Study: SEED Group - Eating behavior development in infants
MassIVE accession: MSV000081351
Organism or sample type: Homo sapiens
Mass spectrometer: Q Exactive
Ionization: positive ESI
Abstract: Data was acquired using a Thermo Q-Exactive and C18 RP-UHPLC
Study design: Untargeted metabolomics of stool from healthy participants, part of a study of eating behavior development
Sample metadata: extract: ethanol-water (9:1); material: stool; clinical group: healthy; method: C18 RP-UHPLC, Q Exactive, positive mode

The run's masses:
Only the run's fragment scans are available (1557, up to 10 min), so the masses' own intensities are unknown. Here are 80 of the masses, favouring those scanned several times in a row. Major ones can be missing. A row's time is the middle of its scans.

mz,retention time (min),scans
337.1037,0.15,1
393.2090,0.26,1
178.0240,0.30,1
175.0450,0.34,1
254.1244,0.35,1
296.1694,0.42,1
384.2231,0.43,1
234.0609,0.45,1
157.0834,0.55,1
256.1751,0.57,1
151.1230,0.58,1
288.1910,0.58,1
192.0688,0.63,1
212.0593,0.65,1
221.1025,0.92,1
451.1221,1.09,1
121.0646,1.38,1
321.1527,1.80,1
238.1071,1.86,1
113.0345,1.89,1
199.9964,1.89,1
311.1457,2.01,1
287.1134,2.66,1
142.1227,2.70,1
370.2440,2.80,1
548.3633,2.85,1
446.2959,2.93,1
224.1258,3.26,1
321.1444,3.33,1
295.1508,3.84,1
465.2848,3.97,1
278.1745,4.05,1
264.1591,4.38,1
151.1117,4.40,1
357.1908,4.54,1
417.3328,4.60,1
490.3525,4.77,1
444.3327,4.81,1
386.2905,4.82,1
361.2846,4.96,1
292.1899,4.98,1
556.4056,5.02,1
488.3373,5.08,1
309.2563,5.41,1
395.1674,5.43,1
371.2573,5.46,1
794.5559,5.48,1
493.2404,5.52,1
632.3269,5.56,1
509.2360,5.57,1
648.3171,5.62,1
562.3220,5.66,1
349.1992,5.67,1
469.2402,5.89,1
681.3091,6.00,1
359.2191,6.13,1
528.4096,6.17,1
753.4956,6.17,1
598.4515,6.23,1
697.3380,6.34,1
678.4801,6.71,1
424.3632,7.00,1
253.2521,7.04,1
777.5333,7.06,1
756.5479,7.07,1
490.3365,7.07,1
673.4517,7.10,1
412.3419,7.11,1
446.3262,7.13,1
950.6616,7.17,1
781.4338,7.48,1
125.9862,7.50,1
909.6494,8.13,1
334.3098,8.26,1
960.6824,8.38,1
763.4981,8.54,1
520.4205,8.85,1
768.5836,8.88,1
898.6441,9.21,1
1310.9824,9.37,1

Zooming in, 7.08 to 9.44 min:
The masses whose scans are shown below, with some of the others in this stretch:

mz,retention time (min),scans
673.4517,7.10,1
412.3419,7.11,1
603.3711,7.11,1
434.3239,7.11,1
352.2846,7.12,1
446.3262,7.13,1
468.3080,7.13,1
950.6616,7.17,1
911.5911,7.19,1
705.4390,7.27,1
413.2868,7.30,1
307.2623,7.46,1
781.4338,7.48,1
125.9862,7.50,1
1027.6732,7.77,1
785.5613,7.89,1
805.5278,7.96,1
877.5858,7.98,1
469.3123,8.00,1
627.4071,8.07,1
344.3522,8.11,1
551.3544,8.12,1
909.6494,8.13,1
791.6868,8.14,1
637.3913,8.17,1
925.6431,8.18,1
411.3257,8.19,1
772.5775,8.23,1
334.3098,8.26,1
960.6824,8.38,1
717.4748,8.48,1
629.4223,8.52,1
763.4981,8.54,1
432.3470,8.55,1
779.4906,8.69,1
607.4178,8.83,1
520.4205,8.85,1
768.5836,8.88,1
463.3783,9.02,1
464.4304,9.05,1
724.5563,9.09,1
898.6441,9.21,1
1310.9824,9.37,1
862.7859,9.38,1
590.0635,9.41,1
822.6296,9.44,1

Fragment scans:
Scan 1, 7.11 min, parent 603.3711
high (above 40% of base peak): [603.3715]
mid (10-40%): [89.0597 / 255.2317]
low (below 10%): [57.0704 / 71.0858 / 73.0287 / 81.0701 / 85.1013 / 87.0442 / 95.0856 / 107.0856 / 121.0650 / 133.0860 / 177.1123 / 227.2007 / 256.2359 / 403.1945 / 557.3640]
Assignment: Ion C29H56NaO11+, likely [M+Na]+ of C29H56O11; structure open. This ion alone may not settle the call. Confidence 0.92.
Peak formulas, by exact mass:
- 57.0704 C4H9+
- 71.0858 C5H11+
- 73.0287 C3H5O2+
- 81.0701 C6H9+
- 85.1013 C6H13+
- 87.0442 C4H7O2+
- 89.0597 C4H9O2+
- 95.0856 C7H11+
- 107.0856 C8H11+
- 121.0650 C8H9O+
- 177.1123 C8H17O4+
- 227.2007 C14H27O2+
- 255.2317 C16H31O2+
- 403.1945 C17H32NaO9+
- 557.3640 C28H54NaO9+ loss of CH2O2
- 603.3715 precursor

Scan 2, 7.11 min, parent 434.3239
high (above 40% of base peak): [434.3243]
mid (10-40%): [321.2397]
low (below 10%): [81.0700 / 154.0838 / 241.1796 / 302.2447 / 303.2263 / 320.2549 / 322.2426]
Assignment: Ion C24H45NNaO4+, likely [M+Na]+ of C24H45NO4; structure open. Confidence 0.98. Likely class: Carboxylic acids and derivatives.
Peak formulas, by exact mass:
- 154.0838 C6H13NNaO2+
- 302.2447 C18H33NNaO+
- 321.2397 C18H34NaO3+
- 434.3243 precursor

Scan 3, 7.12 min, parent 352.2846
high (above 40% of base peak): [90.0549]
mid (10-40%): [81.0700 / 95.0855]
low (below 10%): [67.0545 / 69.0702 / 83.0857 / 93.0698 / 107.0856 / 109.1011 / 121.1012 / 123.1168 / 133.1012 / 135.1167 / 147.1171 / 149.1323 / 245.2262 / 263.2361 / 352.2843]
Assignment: FA 18:2 amide of alanine, C21H37NO3, [M+H]+ (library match). Belongs to N-acyl amide.
Peak formulas, by exact mass:
- 67.0545 C5H7+
- 69.0702 C5H9+
- 81.0700 C6H9+
- 83.0857 C6H11+
- 90.0549 C3H8NO2+
- 93.0698 C7H9+
- 95.0855 C7H11+
- 107.0856 C8H11+
- 109.1011 C8H13+
- 121.1012 C9H13+
- 123.1168 C9H15+
- 135.1167 C10H15+
- 147.1171 C11H15+
- 149.1323 C11H17+
- 245.2262 C18H29+
- 263.2361 C18H31O+ loss of C3H7NO2
- 352.2843 precursor

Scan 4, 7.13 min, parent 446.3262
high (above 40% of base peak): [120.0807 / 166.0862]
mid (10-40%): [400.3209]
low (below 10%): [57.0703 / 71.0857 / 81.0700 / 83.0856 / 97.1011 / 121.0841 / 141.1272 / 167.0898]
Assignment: Level 3: related to the [M+H-H2O]+ ion of 3-hydroxyhexadecanoyl phenylalanine, CCCCCCCCCCCCCC(O)CC(=O)NC(Cc1ccccc1)C(=O)O, with +C2H4O (+44.0262 Da). That gives C27H44NO4+.
Peak formulas, by exact mass:
- 57.0703 C4H9+
- 71.0857 C5H11+
- 81.0700 C6H9+
- 83.0856 C6H11+
- 97.1011 C7H13+
- 120.0807 C8H10N+
- 141.1272 C9H17O+
- 166.0862 C9H12NO2+
- 400.3209 C26H42NO2+ loss of CH2O2

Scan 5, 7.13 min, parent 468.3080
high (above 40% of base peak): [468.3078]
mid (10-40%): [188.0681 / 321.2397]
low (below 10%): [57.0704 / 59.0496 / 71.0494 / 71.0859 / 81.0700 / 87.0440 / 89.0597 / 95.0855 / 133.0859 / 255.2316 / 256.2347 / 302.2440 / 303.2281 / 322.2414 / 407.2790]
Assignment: Ion C27H43NNaO4+, likely [M+Na]+ of C27H43NO4; structure open. Confidence 0.78. Likely class: Carboxylic acids and derivatives. This ion alone may not settle the call.
Peak formulas, by exact mass:
- 57.0704 C4H9+
- 59.0496 C3H7O+
- 71.0494 C4H7O+
- 71.0859 C5H11+
- 81.0700 C6H9+
- 87.0440 C4H7O2+
- 95.0855 C7H11+
- 188.0681 C9H11NNaO2+
- 255.2316 C16H31O2+
- 302.2440 C18H33NNaO+
- 303.2281 C18H32NaO2+
- 321.2397 C18H34NaO3+
- 468.3078 precursor

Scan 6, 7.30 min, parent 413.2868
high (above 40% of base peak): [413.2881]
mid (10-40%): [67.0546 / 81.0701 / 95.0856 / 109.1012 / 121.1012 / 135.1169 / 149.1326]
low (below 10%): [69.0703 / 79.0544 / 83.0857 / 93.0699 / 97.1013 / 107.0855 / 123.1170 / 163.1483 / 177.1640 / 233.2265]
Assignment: Ion formula probably C23H41O6+. Confidence 0.64.
Possible structures for C23H40O6 [M+H]+ (probability):
- 2,4-diacetyloxyheptadec-16-enyl acetate, C=CCCCCCCCCCCCC(CC(COC(C)=O)OC(C)=O)OC(C)=O (22%)
- none of these (78%)
Peak formulas, by exact mass:
- 67.0546 C5H7+
- 69.0703 C5H9+
- 79.0544 C6H7+
- 81.0701 C6H9+
- 83.0857 C6H11+
- 93.0699 C7H9+
- 95.0856 C7H11+
- 97.1013 C7H13+
- 107.0855 C8H11+
- 109.1012 C8H13+
- 121.1012 C9H13+
- 123.1170 C9H15+
- 135.1169 C10H15+
- 149.1326 C11H17+
- 163.1483 C12H19+
- 177.1640 C13H21+
- 233.2265 C17H29+
- 413.2881 precursor

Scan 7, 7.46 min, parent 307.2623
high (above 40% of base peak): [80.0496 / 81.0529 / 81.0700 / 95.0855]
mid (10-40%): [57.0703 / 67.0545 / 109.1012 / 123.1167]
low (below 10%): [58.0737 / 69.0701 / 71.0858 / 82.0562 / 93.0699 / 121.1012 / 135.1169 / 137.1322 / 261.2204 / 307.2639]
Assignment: Ion C20H35O2+, likely [M+H]+ of C20H34O2; structure open. Confidence 0.71.
Peak formulas, by exact mass:
- 57.0703 C4H9+
- 67.0545 C5H7+
- 69.0701 C5H9+
- 71.0858 C5H11+
- 81.0700 C6H9+
- 93.0699 C7H9+
- 95.0855 C7H11+
- 109.1012 C8H13+
- 121.1012 C9H13+
- 123.1167 C9H15+
- 135.1169 C10H15+
- 137.1322 C10H17+
- 261.2204 C18H29O+ loss of C2H6O
- 307.2639 precursor

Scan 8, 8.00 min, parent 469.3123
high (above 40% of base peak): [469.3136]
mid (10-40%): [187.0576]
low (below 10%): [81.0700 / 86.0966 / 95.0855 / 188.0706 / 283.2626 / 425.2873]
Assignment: Ion C24H46NaO7+, likely [M+Na]+ of C24H46O7; structure open. Confidence 0.77.
Peak formulas, by exact mass:
- 95.0855 C7H11+
- 187.0576 C6H12NaO5+
- 425.2873 C22H42NaO6+ loss of C2H4O
- 469.3136 precursor

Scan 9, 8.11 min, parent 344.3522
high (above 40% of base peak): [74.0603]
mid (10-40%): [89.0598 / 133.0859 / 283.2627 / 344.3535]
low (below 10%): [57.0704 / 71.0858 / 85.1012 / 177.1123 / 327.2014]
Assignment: Ion C21H46NO2+, likely [M+H]+ of C21H45NO2; structure open. Confidence 0.94.
Possible structures for C21H45NO2 [M+H]+ (probability):
- 1-amino-3-octadecoxypropan-2-ol, CCCCCCCCCCCCCCCCCCOCC(O)CN (10%)
- 2-amino-3-octadecoxypropan-1-ol, CCCCCCCCCCCCCCCCCCOCC(N)CO (4%)
- none of these (86%)
Peak formulas, by exact mass:
- 57.0704 C4H9+
- 71.0858 C5H11+
- 74.0603 C3H8NO+
- 85.1012 C6H13+
- 344.3535 precursor

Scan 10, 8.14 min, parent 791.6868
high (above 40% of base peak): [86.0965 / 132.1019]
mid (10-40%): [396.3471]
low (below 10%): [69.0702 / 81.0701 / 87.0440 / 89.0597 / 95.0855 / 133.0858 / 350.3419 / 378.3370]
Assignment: The ion is C48H91N2O6+. Confidence 0.98. Likely class: Carboxylic acids and derivatives.
Peak formulas, by exact mass:
- 86.0965 C5H12N+
- 132.1019 C6H14NO2+
- 350.3419 C23H44NO+
- 396.3471 C24H46NO3+

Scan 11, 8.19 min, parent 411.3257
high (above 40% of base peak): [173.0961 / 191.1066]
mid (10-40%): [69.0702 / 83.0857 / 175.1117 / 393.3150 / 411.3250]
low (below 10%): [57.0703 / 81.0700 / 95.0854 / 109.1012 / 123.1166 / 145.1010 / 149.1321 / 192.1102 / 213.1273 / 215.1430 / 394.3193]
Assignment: The ion is C28H43O2+. Confidence 1.00. Likely class: Steroids and steroid derivatives.
Peak formulas, by exact mass:
- 57.0703 C4H9+
- 69.0702 C5H9+
- 81.0700 C6H9+
- 83.0857 C6H11+
- 95.0854 C7H11+
- 109.1012 C8H13+
- 173.0961 C12H13O+
- 175.1117 C12H15O+
- 191.1066 C12H15O2+
- 213.1273 C15H17O+
- 215.1430 C15H19O+
- 393.3150 C28H41O+ loss of H2O
- 411.3250 precursor

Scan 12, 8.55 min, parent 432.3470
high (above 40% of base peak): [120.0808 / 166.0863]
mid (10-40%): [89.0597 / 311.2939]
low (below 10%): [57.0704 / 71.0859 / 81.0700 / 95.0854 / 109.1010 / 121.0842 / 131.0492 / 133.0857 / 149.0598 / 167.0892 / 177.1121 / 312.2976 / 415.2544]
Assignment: [M+H]+ of C27H45NO3; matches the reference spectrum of CCCCCCCCCCCCCCCCCC(=O)NC(Cc1ccccc1)C(=O)O. Branching and double-bond position are not determined by this spectrum.
Peak formulas, by exact mass:
- 71.0859 C5H11+
- 81.0700 C6H9+
- 95.0854 C7H11+
- 109.1010 C8H13+
- 120.0808 C8H10N+
- 131.0492 C9H7O+
- 149.0598 C9H9O2+
- 166.0863 C9H12NO2+

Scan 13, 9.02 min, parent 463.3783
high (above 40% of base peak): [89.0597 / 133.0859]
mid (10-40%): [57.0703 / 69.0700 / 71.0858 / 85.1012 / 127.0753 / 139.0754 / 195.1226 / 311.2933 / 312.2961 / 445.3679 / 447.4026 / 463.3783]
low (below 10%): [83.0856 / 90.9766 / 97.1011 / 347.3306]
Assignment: Ion C29H51O4+, likely [M+H]+ of C29H50O4; structure open. Confidence 0.94.
Peak formulas, by exact mass:
- 57.0703 C4H9+
- 69.0700 C5H9+
- 71.0858 C5H11+
- 83.0856 C6H11+
- 85.1012 C6H13+
- 97.1011 C7H13+
- 127.0753 C7H11O2+
- 139.0754 C8H11O2+
- 311.2933 C20H39O2+
- 347.3306 C24H43O+
- 445.3679 C29H49O3+ loss of H2O
- 463.3783 precursor

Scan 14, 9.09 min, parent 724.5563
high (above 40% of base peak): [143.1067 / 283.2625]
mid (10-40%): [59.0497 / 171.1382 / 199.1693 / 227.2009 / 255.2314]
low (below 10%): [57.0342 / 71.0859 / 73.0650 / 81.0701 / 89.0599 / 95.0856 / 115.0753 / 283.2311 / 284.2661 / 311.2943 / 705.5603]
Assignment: Ion C38H78NO11+, likely [M+NH4]+ of C38H74O11; structure open. Confidence 0.89.
Possible structures for C38H74O11 [M+NH4]+ (probability):
- CCCCCCCCCCCCCC(=O)OCCOCCOCCOCCOCCOCCOCCOCCOC(=O)CCCCCCC (in silico) (15%)
- CCCCCCCCCCCCCC(=O)OCCOCCOCCOCCOCCOCCOCCOCCOC(=O)C(CC)CCCC (in silico) (4%)
- CCCCCCCCCCCC(=O)OCCOCCOCCOCCOCCOCCOCCOCCOC(=O)CCCCCCCCC (3%)
- none of these (78%)
Peak formulas, by exact mass:
- 59.0497 C3H7O+
- 71.0859 C5H11+
- 73.0650 C4H9O+
- 115.0753 C6H11O2+
- 143.1067 C8H15O2+
- 171.1382 C10H19O2+
- 199.1693 C12H23O2+
- 227.2009 C14H27O2+
- 255.2314 C16H31O2+
- 283.2625 C18H35O2+

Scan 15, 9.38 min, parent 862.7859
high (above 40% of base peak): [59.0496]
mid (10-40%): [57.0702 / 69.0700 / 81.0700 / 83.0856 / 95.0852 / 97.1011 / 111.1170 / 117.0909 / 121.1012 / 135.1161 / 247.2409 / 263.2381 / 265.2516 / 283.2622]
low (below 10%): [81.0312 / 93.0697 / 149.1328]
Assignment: Ion C54H104NO6+, likely [M+NH4]+ of C54H100O6; structure open. Confidence 0.75.
Peak formulas, by exact mass:
- 57.0702 C4H9+
- 59.0496 C3H7O+
- 69.0700 C5H9+
- 81.0700 C6H9+
- 83.0856 C6H11+
- 93.0697 C7H9+
- 95.0852 C7H11+
- 97.1011 C7H13+
- 111.1170 C8H15+
- 117.0909 C6H13O2+
- 121.1012 C9H13+
- 135.1161 C10H15+
- 149.1328 C11H17+
- 247.2409 C18H31+
- 263.2381 C18H31O+
- 265.2516 C18H33O+
- 283.2622 C18H35O2+

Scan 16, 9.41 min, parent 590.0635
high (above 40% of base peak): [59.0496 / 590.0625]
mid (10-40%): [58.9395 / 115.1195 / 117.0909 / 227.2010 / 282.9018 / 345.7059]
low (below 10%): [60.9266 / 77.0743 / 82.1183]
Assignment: Small ions: 117.0909 C6H13O2+, 59.0496 C3H7O+. No formula scored well. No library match.

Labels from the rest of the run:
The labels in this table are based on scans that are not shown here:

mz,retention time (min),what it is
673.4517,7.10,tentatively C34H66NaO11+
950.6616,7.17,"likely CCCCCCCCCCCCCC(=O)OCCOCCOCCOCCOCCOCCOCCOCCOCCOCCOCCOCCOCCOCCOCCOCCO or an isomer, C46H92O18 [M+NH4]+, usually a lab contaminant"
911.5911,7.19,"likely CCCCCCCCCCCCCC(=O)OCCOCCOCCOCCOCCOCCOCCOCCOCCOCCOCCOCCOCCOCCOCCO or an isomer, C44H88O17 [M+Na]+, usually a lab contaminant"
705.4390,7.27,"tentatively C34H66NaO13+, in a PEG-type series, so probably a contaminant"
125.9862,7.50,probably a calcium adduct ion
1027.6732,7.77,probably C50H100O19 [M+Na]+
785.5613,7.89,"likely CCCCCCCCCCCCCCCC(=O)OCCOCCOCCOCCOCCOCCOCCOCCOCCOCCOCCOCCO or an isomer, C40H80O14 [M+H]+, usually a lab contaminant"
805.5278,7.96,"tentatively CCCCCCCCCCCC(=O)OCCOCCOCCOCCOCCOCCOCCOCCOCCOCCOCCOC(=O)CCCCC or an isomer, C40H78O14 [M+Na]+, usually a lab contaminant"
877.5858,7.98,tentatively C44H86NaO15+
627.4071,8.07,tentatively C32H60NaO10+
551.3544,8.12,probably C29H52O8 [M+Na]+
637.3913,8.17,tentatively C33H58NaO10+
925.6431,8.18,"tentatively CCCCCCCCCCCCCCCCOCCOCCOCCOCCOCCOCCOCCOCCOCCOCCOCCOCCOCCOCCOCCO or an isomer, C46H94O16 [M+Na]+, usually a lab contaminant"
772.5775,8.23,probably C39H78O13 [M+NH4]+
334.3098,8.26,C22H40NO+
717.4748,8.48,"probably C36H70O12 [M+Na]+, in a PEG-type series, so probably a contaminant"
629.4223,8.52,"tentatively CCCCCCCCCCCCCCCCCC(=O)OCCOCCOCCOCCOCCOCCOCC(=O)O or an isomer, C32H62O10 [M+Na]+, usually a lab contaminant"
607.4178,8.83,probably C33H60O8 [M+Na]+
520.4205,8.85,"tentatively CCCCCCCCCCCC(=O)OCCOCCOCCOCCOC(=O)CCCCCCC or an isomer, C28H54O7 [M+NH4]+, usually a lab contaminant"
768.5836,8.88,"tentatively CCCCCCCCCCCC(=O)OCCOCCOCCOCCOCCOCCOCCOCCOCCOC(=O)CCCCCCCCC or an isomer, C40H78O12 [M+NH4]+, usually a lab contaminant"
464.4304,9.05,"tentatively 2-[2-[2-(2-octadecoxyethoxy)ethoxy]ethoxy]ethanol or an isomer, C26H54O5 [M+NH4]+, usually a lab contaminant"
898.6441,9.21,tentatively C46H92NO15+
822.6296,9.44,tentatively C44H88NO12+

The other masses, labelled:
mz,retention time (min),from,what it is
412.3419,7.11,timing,probably [M+H]+ of the molecule that gives 434.3239 (C24H45NO4)
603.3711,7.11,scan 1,probably C29H56O11 [M+Na]+
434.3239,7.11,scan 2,probably C24H45NO4 [M+Na]+
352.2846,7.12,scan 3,"putatively FA 18:2 amide of alanine, C21H37NO3 [M+H]+"
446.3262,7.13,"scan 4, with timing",probably [M+H]+ of the molecule that gives 468.3080 (C27H43NO4)
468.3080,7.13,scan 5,probably C27H43NO4 [M+Na]+
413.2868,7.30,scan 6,tentatively C23H41O6+
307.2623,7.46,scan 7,probably C20H34O2 [M+H]+
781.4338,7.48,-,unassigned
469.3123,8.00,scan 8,probably C24H46O7 [M+Na]+
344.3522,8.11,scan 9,probably C21H45NO2 [M+H]+
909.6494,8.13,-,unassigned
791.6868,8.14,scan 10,C48H91N2O6+
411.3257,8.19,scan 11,C28H43O2+
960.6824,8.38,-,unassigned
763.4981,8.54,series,"probably a PEG-type polymer or detergent, in a series 44.026 Da apart in neutral mass"
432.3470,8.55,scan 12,"putatively CCCCCCCCCCCCCCCCCC(=O)NC(Cc1ccccc1)C(=O)O or an isomer, C27H45NO3 [M+H]+"
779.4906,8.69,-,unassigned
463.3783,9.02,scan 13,probably C29H50O4 [M+H]+
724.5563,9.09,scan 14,"probably C38H74O11 [M+NH4]+, in a PEG-type series, so probably a contaminant"
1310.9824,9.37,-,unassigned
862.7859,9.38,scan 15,probably C54H100O6 [M+NH4]+
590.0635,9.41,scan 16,unassigned

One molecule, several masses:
- At 7.11 min, 2 masses probably come from one molecule, C24H45NO4: 434.3239 [M+Na]+ and 412.3419 [M+H]+.
- At 7.13 min, 2 masses probably come from one molecule, C27H43NO4: 468.3080 [M+Na]+ and 446.3262 [M+H]+.